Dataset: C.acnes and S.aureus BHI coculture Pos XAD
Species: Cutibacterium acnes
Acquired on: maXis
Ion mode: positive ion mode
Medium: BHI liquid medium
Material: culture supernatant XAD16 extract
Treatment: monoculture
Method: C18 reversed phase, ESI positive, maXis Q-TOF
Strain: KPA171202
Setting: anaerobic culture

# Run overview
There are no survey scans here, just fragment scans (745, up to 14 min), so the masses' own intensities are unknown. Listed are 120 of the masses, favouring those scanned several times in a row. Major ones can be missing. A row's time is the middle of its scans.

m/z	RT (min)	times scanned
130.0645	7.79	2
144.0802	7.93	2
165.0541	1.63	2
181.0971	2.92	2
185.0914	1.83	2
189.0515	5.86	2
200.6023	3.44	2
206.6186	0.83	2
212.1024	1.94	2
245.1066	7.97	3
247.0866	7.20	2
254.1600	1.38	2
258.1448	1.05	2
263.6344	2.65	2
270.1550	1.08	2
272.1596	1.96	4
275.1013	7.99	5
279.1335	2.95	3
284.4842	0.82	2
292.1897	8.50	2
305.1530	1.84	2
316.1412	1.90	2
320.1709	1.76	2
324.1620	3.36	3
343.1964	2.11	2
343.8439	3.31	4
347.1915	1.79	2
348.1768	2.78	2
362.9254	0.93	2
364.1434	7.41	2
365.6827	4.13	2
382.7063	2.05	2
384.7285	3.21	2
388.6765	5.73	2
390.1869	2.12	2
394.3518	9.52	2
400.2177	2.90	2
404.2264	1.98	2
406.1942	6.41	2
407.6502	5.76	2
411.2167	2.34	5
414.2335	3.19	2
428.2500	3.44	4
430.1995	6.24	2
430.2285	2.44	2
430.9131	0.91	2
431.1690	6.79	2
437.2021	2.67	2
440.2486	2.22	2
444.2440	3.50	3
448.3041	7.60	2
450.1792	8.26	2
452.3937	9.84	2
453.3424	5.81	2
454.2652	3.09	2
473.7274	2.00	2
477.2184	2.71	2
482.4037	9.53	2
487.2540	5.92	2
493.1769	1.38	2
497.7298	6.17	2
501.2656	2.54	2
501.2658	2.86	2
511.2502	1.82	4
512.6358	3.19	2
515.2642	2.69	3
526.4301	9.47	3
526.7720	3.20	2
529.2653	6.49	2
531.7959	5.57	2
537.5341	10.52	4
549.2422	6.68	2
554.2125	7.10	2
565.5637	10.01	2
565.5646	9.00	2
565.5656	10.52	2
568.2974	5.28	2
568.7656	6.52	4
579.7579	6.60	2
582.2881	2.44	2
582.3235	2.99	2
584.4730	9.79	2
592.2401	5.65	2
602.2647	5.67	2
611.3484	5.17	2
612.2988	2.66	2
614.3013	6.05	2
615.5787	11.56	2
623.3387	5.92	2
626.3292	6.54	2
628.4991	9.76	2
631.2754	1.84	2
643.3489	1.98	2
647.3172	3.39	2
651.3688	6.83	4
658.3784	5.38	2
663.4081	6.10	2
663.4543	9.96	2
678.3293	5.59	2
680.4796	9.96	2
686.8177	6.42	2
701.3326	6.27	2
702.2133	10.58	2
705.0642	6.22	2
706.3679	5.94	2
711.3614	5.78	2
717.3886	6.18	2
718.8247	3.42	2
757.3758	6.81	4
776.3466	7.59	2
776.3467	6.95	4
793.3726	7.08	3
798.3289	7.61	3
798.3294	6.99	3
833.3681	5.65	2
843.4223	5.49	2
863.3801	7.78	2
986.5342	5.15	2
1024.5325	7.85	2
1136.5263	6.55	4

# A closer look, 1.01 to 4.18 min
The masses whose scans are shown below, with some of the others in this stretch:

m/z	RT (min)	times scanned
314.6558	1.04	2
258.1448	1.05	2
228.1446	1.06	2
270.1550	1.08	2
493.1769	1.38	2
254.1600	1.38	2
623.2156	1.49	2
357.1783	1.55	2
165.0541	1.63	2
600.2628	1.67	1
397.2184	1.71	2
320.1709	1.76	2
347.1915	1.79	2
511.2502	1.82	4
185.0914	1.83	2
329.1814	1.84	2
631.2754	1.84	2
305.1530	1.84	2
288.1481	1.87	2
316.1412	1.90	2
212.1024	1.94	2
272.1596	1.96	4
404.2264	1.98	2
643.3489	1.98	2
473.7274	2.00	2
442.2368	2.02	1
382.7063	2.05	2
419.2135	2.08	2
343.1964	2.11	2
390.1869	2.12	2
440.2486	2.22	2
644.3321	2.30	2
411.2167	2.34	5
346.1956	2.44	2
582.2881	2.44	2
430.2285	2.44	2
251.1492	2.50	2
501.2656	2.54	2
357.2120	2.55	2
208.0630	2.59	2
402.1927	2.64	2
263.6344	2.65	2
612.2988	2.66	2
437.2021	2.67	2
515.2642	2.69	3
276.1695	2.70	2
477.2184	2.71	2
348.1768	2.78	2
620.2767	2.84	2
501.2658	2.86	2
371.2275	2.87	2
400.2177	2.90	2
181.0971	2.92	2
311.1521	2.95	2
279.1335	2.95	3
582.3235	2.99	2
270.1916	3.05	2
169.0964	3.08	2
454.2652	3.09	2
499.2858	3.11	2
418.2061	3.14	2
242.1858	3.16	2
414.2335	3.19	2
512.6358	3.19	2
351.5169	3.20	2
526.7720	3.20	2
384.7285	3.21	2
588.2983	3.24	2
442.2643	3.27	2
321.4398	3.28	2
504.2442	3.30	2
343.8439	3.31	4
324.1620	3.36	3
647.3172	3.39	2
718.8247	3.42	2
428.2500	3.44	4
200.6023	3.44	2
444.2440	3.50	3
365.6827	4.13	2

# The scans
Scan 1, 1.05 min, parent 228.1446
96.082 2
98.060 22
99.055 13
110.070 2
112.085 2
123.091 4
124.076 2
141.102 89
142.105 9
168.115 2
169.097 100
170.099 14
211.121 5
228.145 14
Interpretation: Ion C9H18N5O2+, likely [M+H]+ of C9H17N5O2; structure open. Likely class: Carboxylic acids and derivatives.
Possible structures for C9H17N5O2 [M+H]+ (probability):
  CC1NC(=O)C(CCCNC(=N)N)NC1=O (in silico) (0.15)
  something else (0.85)
Annotated peaks:
  228.145 C9H18N5O2+ precursor
  169.097 C8H13N2O2+
  141.102 C7H13N2O+
  99.055 C4H7N2O+
  98.060 C5H8NO+

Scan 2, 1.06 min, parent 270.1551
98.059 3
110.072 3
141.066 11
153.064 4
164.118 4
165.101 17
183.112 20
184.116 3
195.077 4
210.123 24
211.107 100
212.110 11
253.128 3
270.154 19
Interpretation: Ion C11H20N5O3+, likely [M+H]+ of C11H19N5O3; structure open. Likely class: Carboxylic acids and derivatives.
Possible structures for C11H19N5O3 [M+H]+ (probability):
  N=C(N)NCCCC1NC(=O)C2CC(O)CN2C1=O (in silico) (0.15)
  NC(N)=NCCCC1NC2CCC(C(=O)O)N2C1=O (in silico) (0.03)
  something else (0.82)
Annotated peaks:
  270.154 C11H20N5O3+ precursor
  211.107 C10H15N2O3+
  210.123 C10H16N3O2+
  183.112 C9H15N2O2+
  165.101 C9H13N2O+
  141.066 C6H9N2O2+

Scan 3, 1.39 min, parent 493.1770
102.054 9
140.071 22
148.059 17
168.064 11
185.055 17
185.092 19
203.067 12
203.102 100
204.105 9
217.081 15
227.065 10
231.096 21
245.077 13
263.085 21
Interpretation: Ion C18H29N4O12+, likely [M+H]+ of C18H28N4O12; structure open. Likely class: Polypeptides.
Possible structures for C18H28N4O12 [M+H]+ (probability):
  CC(O)C(N)C(=O)NC(CCC(=O)O)C(=O)NC(CC(=O)O)C(=O)NC(CCC(=O)O)C(=O)O (in silico) (0.12)
  something else (0.88)
Annotated peaks:
  263.085 C9H15N2O7+
  245.077 C9H13N2O6+
  231.096 C9H15N2O5+
  227.065 C9H11N2O5+
  217.081 C8H13N2O5+
  203.102 C8H15N2O4+
  203.067 C10H9N3O2+•
  185.092 C8H13N2O3+
  185.055 C7H9N2O4+
  168.064 C8H10NO3+
  148.059 C5H10NO4+
  140.071 C7H10NO2+
  102.054 C4H8NO2+

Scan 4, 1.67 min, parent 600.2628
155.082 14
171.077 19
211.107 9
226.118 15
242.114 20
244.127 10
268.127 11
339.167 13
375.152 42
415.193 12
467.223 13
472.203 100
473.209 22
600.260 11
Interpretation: Tentative composition C27H37F3N5O7+.
Annotated peaks:
  600.260 C27H37F3N5O7+ precursor
  244.127 C10H18N3O4+

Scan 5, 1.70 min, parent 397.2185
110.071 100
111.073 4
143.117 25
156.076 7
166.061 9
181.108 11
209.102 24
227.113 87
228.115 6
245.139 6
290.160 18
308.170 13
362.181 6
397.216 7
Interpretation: Ion C17H29N6O5+, likely [M+H]+ of C17H28N6O5; structure open. Likely class: Polypeptides.
Possible structures for C17H28N6O5 [M+H]+ (probability):
  CC(C)CC(NC(=O)CN)C(=O)NC(Cc1cnc[nH]1)C(=O)NC(C)C(=O)O (in silico) (0.12)
  CCC(C)C(NC(=O)CN)C(=O)NC(Cc1cnc[nH]1)C(=O)NC(C)C(=O)O (in silico) (0.10)
  something else (0.78)
Annotated peaks:
  397.216 C17H29N6O5+ precursor
  362.181 C17H24N5O4+
  308.170 C14H22N5O3+
  290.160 C14H20N5O2+
  227.113 C9H15N4O3+
  209.102 C9H13N4O2+
  181.108 C8H13N4O+
  166.061 C7H8N3O2+
  156.076 C6H10N3O2+
  143.117 C7H15N2O+
  110.071 C5H8N3+

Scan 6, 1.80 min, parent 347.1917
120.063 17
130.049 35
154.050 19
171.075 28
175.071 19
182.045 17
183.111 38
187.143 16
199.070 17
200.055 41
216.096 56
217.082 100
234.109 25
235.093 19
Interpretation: Ion C14H27N4O6+, likely [M+H]+ of C14H26N4O6; structure open. Likely class: Polypeptides.
Possible structures for C14H26N4O6 [M+H]+ (probability):
  Ile-Asn-Thr, CCC(C)C(N)C(=O)NC(CC(N)=O)C(=O)NC(C(=O)O)C(C)O (0.10)
  Leu-Asn-Thr, CC(C)CC(N)C(=O)NC(CC(N)=O)C(=O)NC(C(=O)O)C(C)O (0.08)
  something else (0.82)
Annotated peaks:
  235.093 C11H13N3O3+•
  217.082 C8H13N2O5+
  216.096 C8H14N3O4+
  200.055 C8H10NO5+
  199.070 C8H11N2O4+
  187.143 C9H19N2O2+
  183.111 C9H15N2O2+
  175.071 C6H11N2O4+
  171.075 C7H11N2O3+
  154.050 C7H8NO3+
  130.049 C5H8NO3+

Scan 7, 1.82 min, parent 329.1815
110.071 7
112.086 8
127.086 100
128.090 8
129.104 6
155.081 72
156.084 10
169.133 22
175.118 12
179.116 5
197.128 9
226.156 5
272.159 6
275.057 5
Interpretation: Ion C14H25N4O5+, likely [M+H]+ of C14H24N4O5; structure open. Likely class: Polypeptides.
Possible structures for C14H24N4O5 [M+H]+ (probability):
  CC(C)C(NC(=O)C1CCCN1C(=O)CN)C(=O)NCC(=O)O (in silico) (0.17)
  something else (0.83)
Annotated peaks:
  272.159 C12H22N3O4+
  197.128 C10H17N2O2+
  179.116 C10H15N2O+
  175.118 C6H15N4O2+
  169.133 C9H17N2O+
  155.081 C7H11N2O2+
  127.086 C6H11N2O+
  112.086 C5H10N3+
  110.071 C5H8N3+

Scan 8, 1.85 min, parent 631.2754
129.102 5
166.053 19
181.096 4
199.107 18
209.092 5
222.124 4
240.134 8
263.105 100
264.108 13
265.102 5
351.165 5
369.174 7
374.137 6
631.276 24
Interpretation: Ion C26H43N6O10S+, likely [M+H]+ of C26H42N6O10S; structure open. Likely class: Polypeptides.
Possible structures for C26H42N6O10S [M+H]+ (probability):
  CS(=O)CCC(NC(=O)C1CCCN1C(=O)C(CCC(=O)O)NC(=O)C(CCCCN)NC(=O)C1CCC(=O)N1)C(=O)O (in silico) (0.23)
  something else (0.77)
Annotated peaks:
  631.276 C26H43N6O10S+ precursor
  240.134 C11H18N3O3+
  222.124 C11H16N3O2+
  209.092 C10H13N2O3+
  199.107 C9H15N2O3+
  181.096 C9H13N2O2+
  166.053 C5H12NO3S+
  129.102 C6H13N2O+

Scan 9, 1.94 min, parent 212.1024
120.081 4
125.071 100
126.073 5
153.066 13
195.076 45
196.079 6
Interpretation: Ion C9H14N3O3+, likely [M+H]+ of C9H13N3O3; structure open. Likely class: Carboxylic acids and derivatives.
Possible structures for C9H13N3O3 [M+H]+ (probability):
  NC(=O)CC1NC(=O)C2CCCN2C1=O (in silico) (0.06)
  2-amino-3-(4,6-dimethyl-2-oxopyrimidin-1-yl)propanoic acid, Cc1cc(C)n(CC(N)C(=O)O)c(=O)n1 (0.04)
  something else (0.90)
Annotated peaks:
  195.076 C9H11N2O3+
  153.066 C7H9N2O2+
  125.071 C6H9N2O+
  120.081 C8H10N+

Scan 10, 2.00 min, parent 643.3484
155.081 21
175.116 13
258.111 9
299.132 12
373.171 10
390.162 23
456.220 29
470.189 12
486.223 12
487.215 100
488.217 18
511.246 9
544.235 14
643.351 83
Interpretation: Tentative composition C26H47N10O9+.
Annotated peaks:
  643.351 C26H47N10O9+ precursor
  544.235 C19H32N10O9+•
  511.246 C22H35N6O8+
  470.189 C19H28N5O9+
  373.171 C15H25N4O7+
  258.111 C15H16NO3+
  155.081 C7H11N2O2+

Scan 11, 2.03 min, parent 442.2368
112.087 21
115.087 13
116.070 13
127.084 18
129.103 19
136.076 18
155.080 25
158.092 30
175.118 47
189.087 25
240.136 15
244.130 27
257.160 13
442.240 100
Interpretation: Small ions: 116.070 C5H10NO2+, 115.087 C5H11N2O+. Formula: undetermined. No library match.

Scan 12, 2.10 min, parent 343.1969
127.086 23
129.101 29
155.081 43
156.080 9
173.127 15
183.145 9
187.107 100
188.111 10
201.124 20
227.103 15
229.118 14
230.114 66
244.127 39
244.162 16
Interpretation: Ion C15H27N4O5+, likely [M+H]+ of C15H26N4O5; structure open. Likely class: Polypeptides.
Possible structures for C15H26N4O5 [M+H]+ (probability):
  CC(NC(=O)C1CCCN1C(=O)CNC(=O)C(N)C(C)C)C(=O)O (in silico) (0.12)
  something else (0.88)
Annotated peaks:
  244.127 C10H18N3O4+
  229.118 C10H17N2O4+
  227.103 C13H13N3O+•
  201.124 C9H17N2O3+
  187.107 C8H15N2O3+
  173.127 C8H17N2O2+
  156.080 C11H10N+
  155.081 C7H11N2O2+
  127.086 C6H11N2O+

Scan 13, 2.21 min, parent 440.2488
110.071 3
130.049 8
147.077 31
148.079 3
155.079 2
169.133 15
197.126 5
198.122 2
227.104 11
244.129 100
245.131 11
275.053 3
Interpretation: Ion C20H34N5O6+, likely [M+H]+ of C20H33N5O6; structure open. Likely class: Polypeptides.
Possible structures for C20H33N5O6 [M+H]+ (probability):
  CC(C)C(NC(=O)C1CCCN1)C(=O)N1CCCC1C(=O)NC(CCC(N)=O)C(=O)O (in silico) (0.24)
  something else (0.76)
Annotated peaks:
  244.129 C10H18N3O4+
  227.104 C13H13N3O+•
  169.133 C9H17N2O+
  147.077 C5H11N2O3+
  130.049 C5H8NO3+

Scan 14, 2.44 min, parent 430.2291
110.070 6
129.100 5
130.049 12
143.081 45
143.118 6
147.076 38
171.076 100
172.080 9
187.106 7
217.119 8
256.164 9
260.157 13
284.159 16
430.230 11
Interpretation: Ion C18H32N5O7+, likely [M+H]+ of C18H31N5O7; structure open.
Annotated peaks:
  430.230 C18H32N5O7+ precursor
  284.159 C13H22N3O4+
  256.164 C12H22N3O3+
  187.106 C8H15N2O3+
  171.076 C7H11N2O3+
  147.076 C5H11N2O3+
  143.118 C7H15N2O+
  143.081 C6H11N2O2+
  130.049 C5H8NO3+
  110.070 C5H8N3+

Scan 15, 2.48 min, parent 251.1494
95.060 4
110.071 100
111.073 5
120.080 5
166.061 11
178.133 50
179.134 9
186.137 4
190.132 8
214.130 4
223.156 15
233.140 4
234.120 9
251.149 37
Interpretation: Composition C12H19N4O2+; not identified further. Likely class: Carboxylic acids and derivatives.
Annotated peaks:
  251.149 C12H19N4O2+ precursor
  190.132 C11H16N3+
  178.133 C10H16N3+
  166.061 C7H8N3O2+
  120.080 C8H10N+
  110.071 C5H8N3+
  95.060 C5H7N2+

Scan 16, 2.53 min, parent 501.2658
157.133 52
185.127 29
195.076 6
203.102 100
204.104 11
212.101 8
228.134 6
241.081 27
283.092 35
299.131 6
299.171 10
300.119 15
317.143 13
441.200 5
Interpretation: Ion C21H37N6O8+, likely [M+H]+ of C21H36N6O8; structure open. Likely class: Polypeptides.
Possible structures for C21H36N6O8 [M+H]+ (probability):
  CC(C)CC(NC(=O)C(C)N)C(=O)NC(CC(N)=O)C(=O)N1CCCC1C(=O)NC(CO)C(=O)O (in silico) (0.07)
  CCC(C)C(NC(=O)C(C)N)C(=O)NC(CC(N)=O)C(=O)N1CCCC1C(=O)NC(CO)C(=O)O (in silico) (0.04)
  something else (0.89)
Annotated peaks:
  317.143 C12H21N4O6+
  299.171 C13H23N4O4+
  283.092 C12H15N2O6+
  228.134 C10H18N3O3+
  203.102 C8H15N2O4+
  195.076 C9H11N2O3+
  185.127 C9H17N2O2+
  157.133 C8H17N2O+

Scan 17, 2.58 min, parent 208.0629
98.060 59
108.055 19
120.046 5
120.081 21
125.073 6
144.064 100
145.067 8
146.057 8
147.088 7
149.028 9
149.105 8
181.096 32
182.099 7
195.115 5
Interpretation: Ion C7H14NO4S+, likely [M+H]+ of C7H13NO4S; structure open. Likely class: Carboxylic acids and derivatives.
Possible structures for C7H13NO4S [M+H]+ (probability):
  N-Acetylmethionine sulfoxide, CC(=O)NC(CCS(C)=O)C(=O)O (0.40)
  something else (0.60)
Annotated peaks:
  144.064 C6H10NO3+
  120.046 C4H10NOS+
  98.060 C5H8NO+

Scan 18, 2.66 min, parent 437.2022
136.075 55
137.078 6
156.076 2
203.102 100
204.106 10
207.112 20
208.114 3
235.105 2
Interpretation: Ion C20H29N4O7+, likely [M+H]+ of C20H28N4O7; structure open. Likely class: Polypeptides.
Possible structures for C20H28N4O7 [M+H]+ (probability):
  CC(N)C(=O)NC(Cc1ccc(O)cc1)C(=O)N1CCCC1C(=O)NC(CO)C(=O)O (in silico) (0.21)
  something else (0.79)
Annotated peaks:
  207.112 C11H15N2O2+
  203.102 C8H15N2O4+
  136.075 C8H10NO+

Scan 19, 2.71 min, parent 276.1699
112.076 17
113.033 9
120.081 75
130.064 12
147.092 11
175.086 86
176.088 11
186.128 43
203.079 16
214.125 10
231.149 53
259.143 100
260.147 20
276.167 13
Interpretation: Composition C15H22N3O2+; not identified further. Likely class: Carboxylic acids and derivatives.
Possible structures for C15H21N3O2 [M+H]+ (probability):
  3-(4-aminobutyl)-6-benzylpiperazine-2,5-dione, NCCCCC1NC(=O)C(Cc2ccccc2)NC1=O (0.18)
  CC(C)(N)CC1NC(=O)C(Cc2ccccc2)NC1=O (in silico) (0.03)
  something else (0.79)
Annotated peaks:
  276.167 C15H22N3O2+ precursor
  259.143 C15H19N2O2+
  231.149 C14H19N2O+
  203.079 C11H11N2O2+
  186.128 C13H16N+
  175.086 C10H11N2O+
  147.092 C9H11N2+
  130.064 C9H8N+
  120.081 C8H10N+
  113.033 C4H5N2O2+
  112.076 C6H10NO+

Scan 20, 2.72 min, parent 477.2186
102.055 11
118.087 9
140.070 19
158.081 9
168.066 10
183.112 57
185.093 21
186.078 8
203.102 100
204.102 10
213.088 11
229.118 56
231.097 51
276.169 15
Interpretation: Ion C19H33N4O10+, likely [M+H]+ of C19H32N4O10; structure open. Likely class: Polypeptides.
Possible structures for C19H32N4O10 [M+H]+ (probability):
  CC(C)C(NC(=O)C(CCC(=O)O)NC(=O)C(CCC(=O)O)NC(=O)C(N)C(C)O)C(=O)O (in silico) (0.14)
  something else (0.86)
Annotated peaks:
  276.169 C15H22N3O2+
  231.097 C9H15N2O5+
  229.118 C10H17N2O4+
  213.088 C12H11N3O+•
  204.102 C12H14NO2+
  203.102 C8H15N2O4+
  185.093 C11H11N3+•
  183.112 C9H15N2O2+
  168.066 C8H10NO3+
  158.081 C7H12NO3+
  140.070 C7H10NO2+
  102.055 C4H8NO2+

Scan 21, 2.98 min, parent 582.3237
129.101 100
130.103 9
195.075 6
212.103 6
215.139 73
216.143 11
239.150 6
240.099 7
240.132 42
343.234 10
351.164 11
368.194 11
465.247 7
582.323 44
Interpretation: Ion C26H44N7O8+, likely [M+H]+ of C26H43N7O8; structure open. Likely class: Polypeptides.
Annotated peaks:
  582.323 C26H44N7O8+ precursor
  351.164 C16H23N4O5+
  240.132 C11H18N3O3+
  240.099 C11H10N7+
  239.150 C11H19N4O2+
  215.139 C10H19N2O3+
  212.103 C9H14N3O3+
  195.075 C9H11N2O3+
  129.101 C6H13N2O+

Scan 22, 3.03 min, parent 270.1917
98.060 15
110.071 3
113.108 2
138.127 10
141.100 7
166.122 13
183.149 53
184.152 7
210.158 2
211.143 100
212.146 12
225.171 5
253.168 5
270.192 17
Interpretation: Composition C12H24N5O2+; not identified further. Likely class: Carboxylic acids and derivatives.
Annotated peaks:
  270.192 C12H24N5O2+ precursor
  225.171 C11H21N4O+
  211.143 C11H19N2O2+
  183.149 C10H19N2O+
  166.122 C10H16NO+
  138.127 C9H16N+
  98.060 C5H8NO+

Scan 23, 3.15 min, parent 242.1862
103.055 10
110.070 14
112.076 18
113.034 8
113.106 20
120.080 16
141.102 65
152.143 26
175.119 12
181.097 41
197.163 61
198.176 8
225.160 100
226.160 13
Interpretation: Ion C12H24N3O2+, likely [M+H]+ of C12H23N3O2; structure open.
Possible structures for C12H23N3O2 [M+H]+ (probability):
  3-(4-aminobutyl)-6-(2-methylpropyl)piperazine-2,5-dione, CC(C)CC1NC(=O)C(CCCCN)NC1=O (0.25)
  3-(4-aminobutyl)-6-[(2S)-butan-2-yl]piperazine-2,5-dione, CCC(C)C1NC(=O)C(CCCCN)NC1=O (in silico) (0.06)
  something else (0.69)
Annotated peaks:
  225.160 C12H21N2O2+
  152.143 C10H18N+
  141.102 C7H13N2O+
  120.080 C8H10N+
  113.106 C6H13N2+
  113.034 C4H5N2O2+
  110.070 C5H8N3+

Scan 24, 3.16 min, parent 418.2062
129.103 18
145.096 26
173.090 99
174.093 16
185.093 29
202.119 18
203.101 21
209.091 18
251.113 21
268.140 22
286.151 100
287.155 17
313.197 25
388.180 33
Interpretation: Small ions: 145.096 C6H13N2O2+. Formula: undetermined. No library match.

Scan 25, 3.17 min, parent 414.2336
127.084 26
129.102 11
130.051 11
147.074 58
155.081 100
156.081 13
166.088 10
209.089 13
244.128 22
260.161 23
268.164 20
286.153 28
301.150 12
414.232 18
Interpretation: [M+H]+ of C18H31N5O6; a weak lead is CC(C)CC(NC(=O)CNC(=O)C1CCCN1)C(=O)NC(CCC(N)=O)C(=O)O or something close to it. Likely class: Polypeptides.
Possible structures for C18H31N5O6 [M+H]+ (probability):
  CC(C)CC(NC(=O)CNC(=O)C1CCCN1)C(=O)NC(CCC(N)=O)C(=O)O (0.19)
  CCC(C)C(NC(=O)CNC(=O)C1CCCN1)C(=O)NC(CCC(N)=O)C(=O)O (in silico) (0.05)
  something else (0.76)
Annotated peaks:
  414.232 C18H32N5O6+ precursor
  301.150 C12H21N4O5+
  286.153 C16H20N3O2+
  268.164 C13H22N3O3+
  244.128 C10H18N3O4+
  156.081 C11H10N+
  155.081 C7H11N2O2+
  129.102 C6H13N2O+

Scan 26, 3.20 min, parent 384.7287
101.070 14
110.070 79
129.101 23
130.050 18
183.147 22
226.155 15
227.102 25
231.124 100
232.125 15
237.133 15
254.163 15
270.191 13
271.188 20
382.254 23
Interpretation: Small ions: 130.050 C5H8NO3+, 110.070 C5H8N3+, 101.070 C4H9N2O+. Commonly read as 110.070 (histidine immonium), though other structures fit. Formula: undetermined. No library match.

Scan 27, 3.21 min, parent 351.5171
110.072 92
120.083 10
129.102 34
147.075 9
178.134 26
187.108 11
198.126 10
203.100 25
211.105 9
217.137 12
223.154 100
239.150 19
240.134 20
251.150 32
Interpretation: Small ions: 147.075 C5H11N2O3+. Formula: undetermined. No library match.

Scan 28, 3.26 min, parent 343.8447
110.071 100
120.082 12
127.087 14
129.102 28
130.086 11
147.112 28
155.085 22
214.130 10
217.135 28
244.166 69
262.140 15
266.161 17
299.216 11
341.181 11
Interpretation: Small ions: 129.102 C6H13N2O+, 127.087 C6H11N2O+. Formula: undetermined. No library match.

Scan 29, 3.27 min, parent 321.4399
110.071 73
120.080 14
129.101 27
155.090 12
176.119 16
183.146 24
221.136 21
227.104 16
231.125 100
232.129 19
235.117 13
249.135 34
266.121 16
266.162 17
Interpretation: Small ions: 120.080 C8H10N+. Formula: undetermined. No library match.

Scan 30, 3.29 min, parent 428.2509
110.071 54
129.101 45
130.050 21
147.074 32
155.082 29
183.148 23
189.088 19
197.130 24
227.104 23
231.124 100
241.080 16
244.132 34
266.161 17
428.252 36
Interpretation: Small ions: 130.050 C5H8NO3+. Formula: undetermined. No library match.

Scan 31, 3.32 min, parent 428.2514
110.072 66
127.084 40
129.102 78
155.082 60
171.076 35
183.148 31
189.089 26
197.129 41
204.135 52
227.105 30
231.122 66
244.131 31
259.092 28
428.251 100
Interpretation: Small ions: 129.102 C6H13N2O+. Formula: undetermined. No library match.

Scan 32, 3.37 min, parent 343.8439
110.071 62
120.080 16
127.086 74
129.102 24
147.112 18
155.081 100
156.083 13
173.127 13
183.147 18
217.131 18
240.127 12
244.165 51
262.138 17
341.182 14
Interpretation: Small ions: 120.080 C8H10N+. Commonly read as 120.080 (phenylalanine immonium), though other structures fit. Formula: undetermined. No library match.

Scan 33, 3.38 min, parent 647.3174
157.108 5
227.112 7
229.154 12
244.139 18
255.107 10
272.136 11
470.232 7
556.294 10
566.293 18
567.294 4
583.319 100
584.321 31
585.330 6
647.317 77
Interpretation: Tentative composition C26H47N8O9S+.
Annotated peaks:
  647.317 C26H47N8O9S+ precursor
  585.330 C25H45N8O8+
  556.294 C25H42N5O9+
  244.139 C9H18N5O3+
  229.154 C11H21N2O3+
  157.108 C6H13N4O+

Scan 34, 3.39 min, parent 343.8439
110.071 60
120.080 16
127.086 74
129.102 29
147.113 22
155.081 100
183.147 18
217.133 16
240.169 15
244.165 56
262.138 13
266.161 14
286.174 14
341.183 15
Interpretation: Small ions: 129.102 C6H13N2O+, 120.080 C8H10N+. Commonly read as 120.080 (phenylalanine immonium), though other structures fit. Formula: undetermined. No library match.

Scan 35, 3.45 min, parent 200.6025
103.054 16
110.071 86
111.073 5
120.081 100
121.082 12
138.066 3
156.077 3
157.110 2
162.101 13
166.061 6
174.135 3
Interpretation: Formula: undetermined. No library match.

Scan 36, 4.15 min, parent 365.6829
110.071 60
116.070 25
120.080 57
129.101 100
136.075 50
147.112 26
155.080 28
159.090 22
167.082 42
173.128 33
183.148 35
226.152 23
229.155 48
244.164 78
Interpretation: Small ions: 147.112 C6H15N2O2+, 120.080 C8H10N+, 116.070 C5H10NO2+. Commonly read as 120.080 (phenylalanine immonium), though other structures fit. Formula: undetermined. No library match.

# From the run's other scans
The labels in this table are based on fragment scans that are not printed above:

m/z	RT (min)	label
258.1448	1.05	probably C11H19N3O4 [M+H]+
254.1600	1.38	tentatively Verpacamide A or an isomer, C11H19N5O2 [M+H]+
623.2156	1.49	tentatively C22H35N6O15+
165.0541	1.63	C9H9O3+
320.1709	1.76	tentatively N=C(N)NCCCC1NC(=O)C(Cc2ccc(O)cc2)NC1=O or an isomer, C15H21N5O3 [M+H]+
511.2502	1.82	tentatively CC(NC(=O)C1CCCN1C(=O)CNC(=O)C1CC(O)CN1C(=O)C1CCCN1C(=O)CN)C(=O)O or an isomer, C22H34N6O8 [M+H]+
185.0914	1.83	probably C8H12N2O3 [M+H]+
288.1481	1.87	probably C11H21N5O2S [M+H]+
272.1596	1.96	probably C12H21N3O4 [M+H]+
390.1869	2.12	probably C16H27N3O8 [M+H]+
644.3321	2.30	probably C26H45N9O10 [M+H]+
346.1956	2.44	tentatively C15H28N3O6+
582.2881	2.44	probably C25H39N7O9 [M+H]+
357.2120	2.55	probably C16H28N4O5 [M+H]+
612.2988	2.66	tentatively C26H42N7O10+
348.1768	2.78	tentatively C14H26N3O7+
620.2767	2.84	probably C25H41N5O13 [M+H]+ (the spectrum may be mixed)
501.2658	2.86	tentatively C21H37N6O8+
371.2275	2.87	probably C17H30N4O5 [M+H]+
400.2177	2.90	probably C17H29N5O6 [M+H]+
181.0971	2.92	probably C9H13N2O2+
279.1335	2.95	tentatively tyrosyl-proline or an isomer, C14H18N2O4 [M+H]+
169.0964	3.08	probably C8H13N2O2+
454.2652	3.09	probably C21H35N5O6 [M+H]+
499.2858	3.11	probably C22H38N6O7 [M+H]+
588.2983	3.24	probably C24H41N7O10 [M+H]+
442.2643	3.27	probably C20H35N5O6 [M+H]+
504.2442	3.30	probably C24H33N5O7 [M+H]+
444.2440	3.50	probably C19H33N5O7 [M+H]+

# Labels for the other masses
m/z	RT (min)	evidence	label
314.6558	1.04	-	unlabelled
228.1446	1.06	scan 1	probably C9H17N5O2 [M+H]+
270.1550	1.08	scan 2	probably C11H19N5O3 [M+H]+
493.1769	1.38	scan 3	probably C18H28N4O12 [M+H]+
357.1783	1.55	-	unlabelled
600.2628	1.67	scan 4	tentatively C27H37F3N5O7+
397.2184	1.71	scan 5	probably C17H28N6O5 [M+H]+
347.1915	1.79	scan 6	probably C14H26N4O6 [M+H]+
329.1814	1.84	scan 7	probably C14H24N4O5 [M+H]+
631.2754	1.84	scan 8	probably C26H42N6O10S [M+H]+
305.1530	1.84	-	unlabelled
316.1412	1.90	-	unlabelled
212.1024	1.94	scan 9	probably C9H13N3O3 [M+H]+
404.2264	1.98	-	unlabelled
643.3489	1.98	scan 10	tentatively C26H47N10O9+
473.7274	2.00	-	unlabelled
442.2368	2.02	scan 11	unlabelled
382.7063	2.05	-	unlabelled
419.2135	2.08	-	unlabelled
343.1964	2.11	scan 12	probably C15H26N4O5 [M+H]+
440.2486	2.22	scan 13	probably C20H33N5O6 [M+H]+
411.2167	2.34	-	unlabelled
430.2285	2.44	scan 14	probably C18H31N5O7 [M+H]+
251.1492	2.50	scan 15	C12H19N4O2+
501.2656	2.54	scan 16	probably C21H36N6O8 [M+H]+
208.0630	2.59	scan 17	probably C7H13NO4S [M+H]+
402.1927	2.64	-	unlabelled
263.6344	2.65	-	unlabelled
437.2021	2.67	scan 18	probably C20H28N4O7 [M+H]+
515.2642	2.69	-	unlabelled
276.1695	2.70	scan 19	C15H22N3O2+
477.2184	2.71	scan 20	probably C19H32N4O10 [M+H]+
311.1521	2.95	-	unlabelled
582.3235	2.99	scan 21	probably C26H43N7O8 [M+H]+
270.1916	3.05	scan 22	C12H24N5O2+
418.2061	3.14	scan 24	unlabelled
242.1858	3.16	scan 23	probably C12H23N3O2 [M+H]+
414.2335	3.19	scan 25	tentatively CC(C)CC(NC(=O)CNC(=O)C1CCCN1)C(=O)NC(CCC(N)=O)C(=O)O or an isomer, C18H31N5O6 [M+H]+
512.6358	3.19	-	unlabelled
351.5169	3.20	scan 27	unlabelled
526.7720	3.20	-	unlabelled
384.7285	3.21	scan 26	unlabelled
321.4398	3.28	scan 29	unlabelled
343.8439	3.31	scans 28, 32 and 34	unlabelled
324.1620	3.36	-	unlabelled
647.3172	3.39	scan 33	tentatively C26H47N8O9S+
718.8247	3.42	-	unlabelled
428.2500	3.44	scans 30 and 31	unlabelled
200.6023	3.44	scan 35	unlabelled
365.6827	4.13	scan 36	unlabelled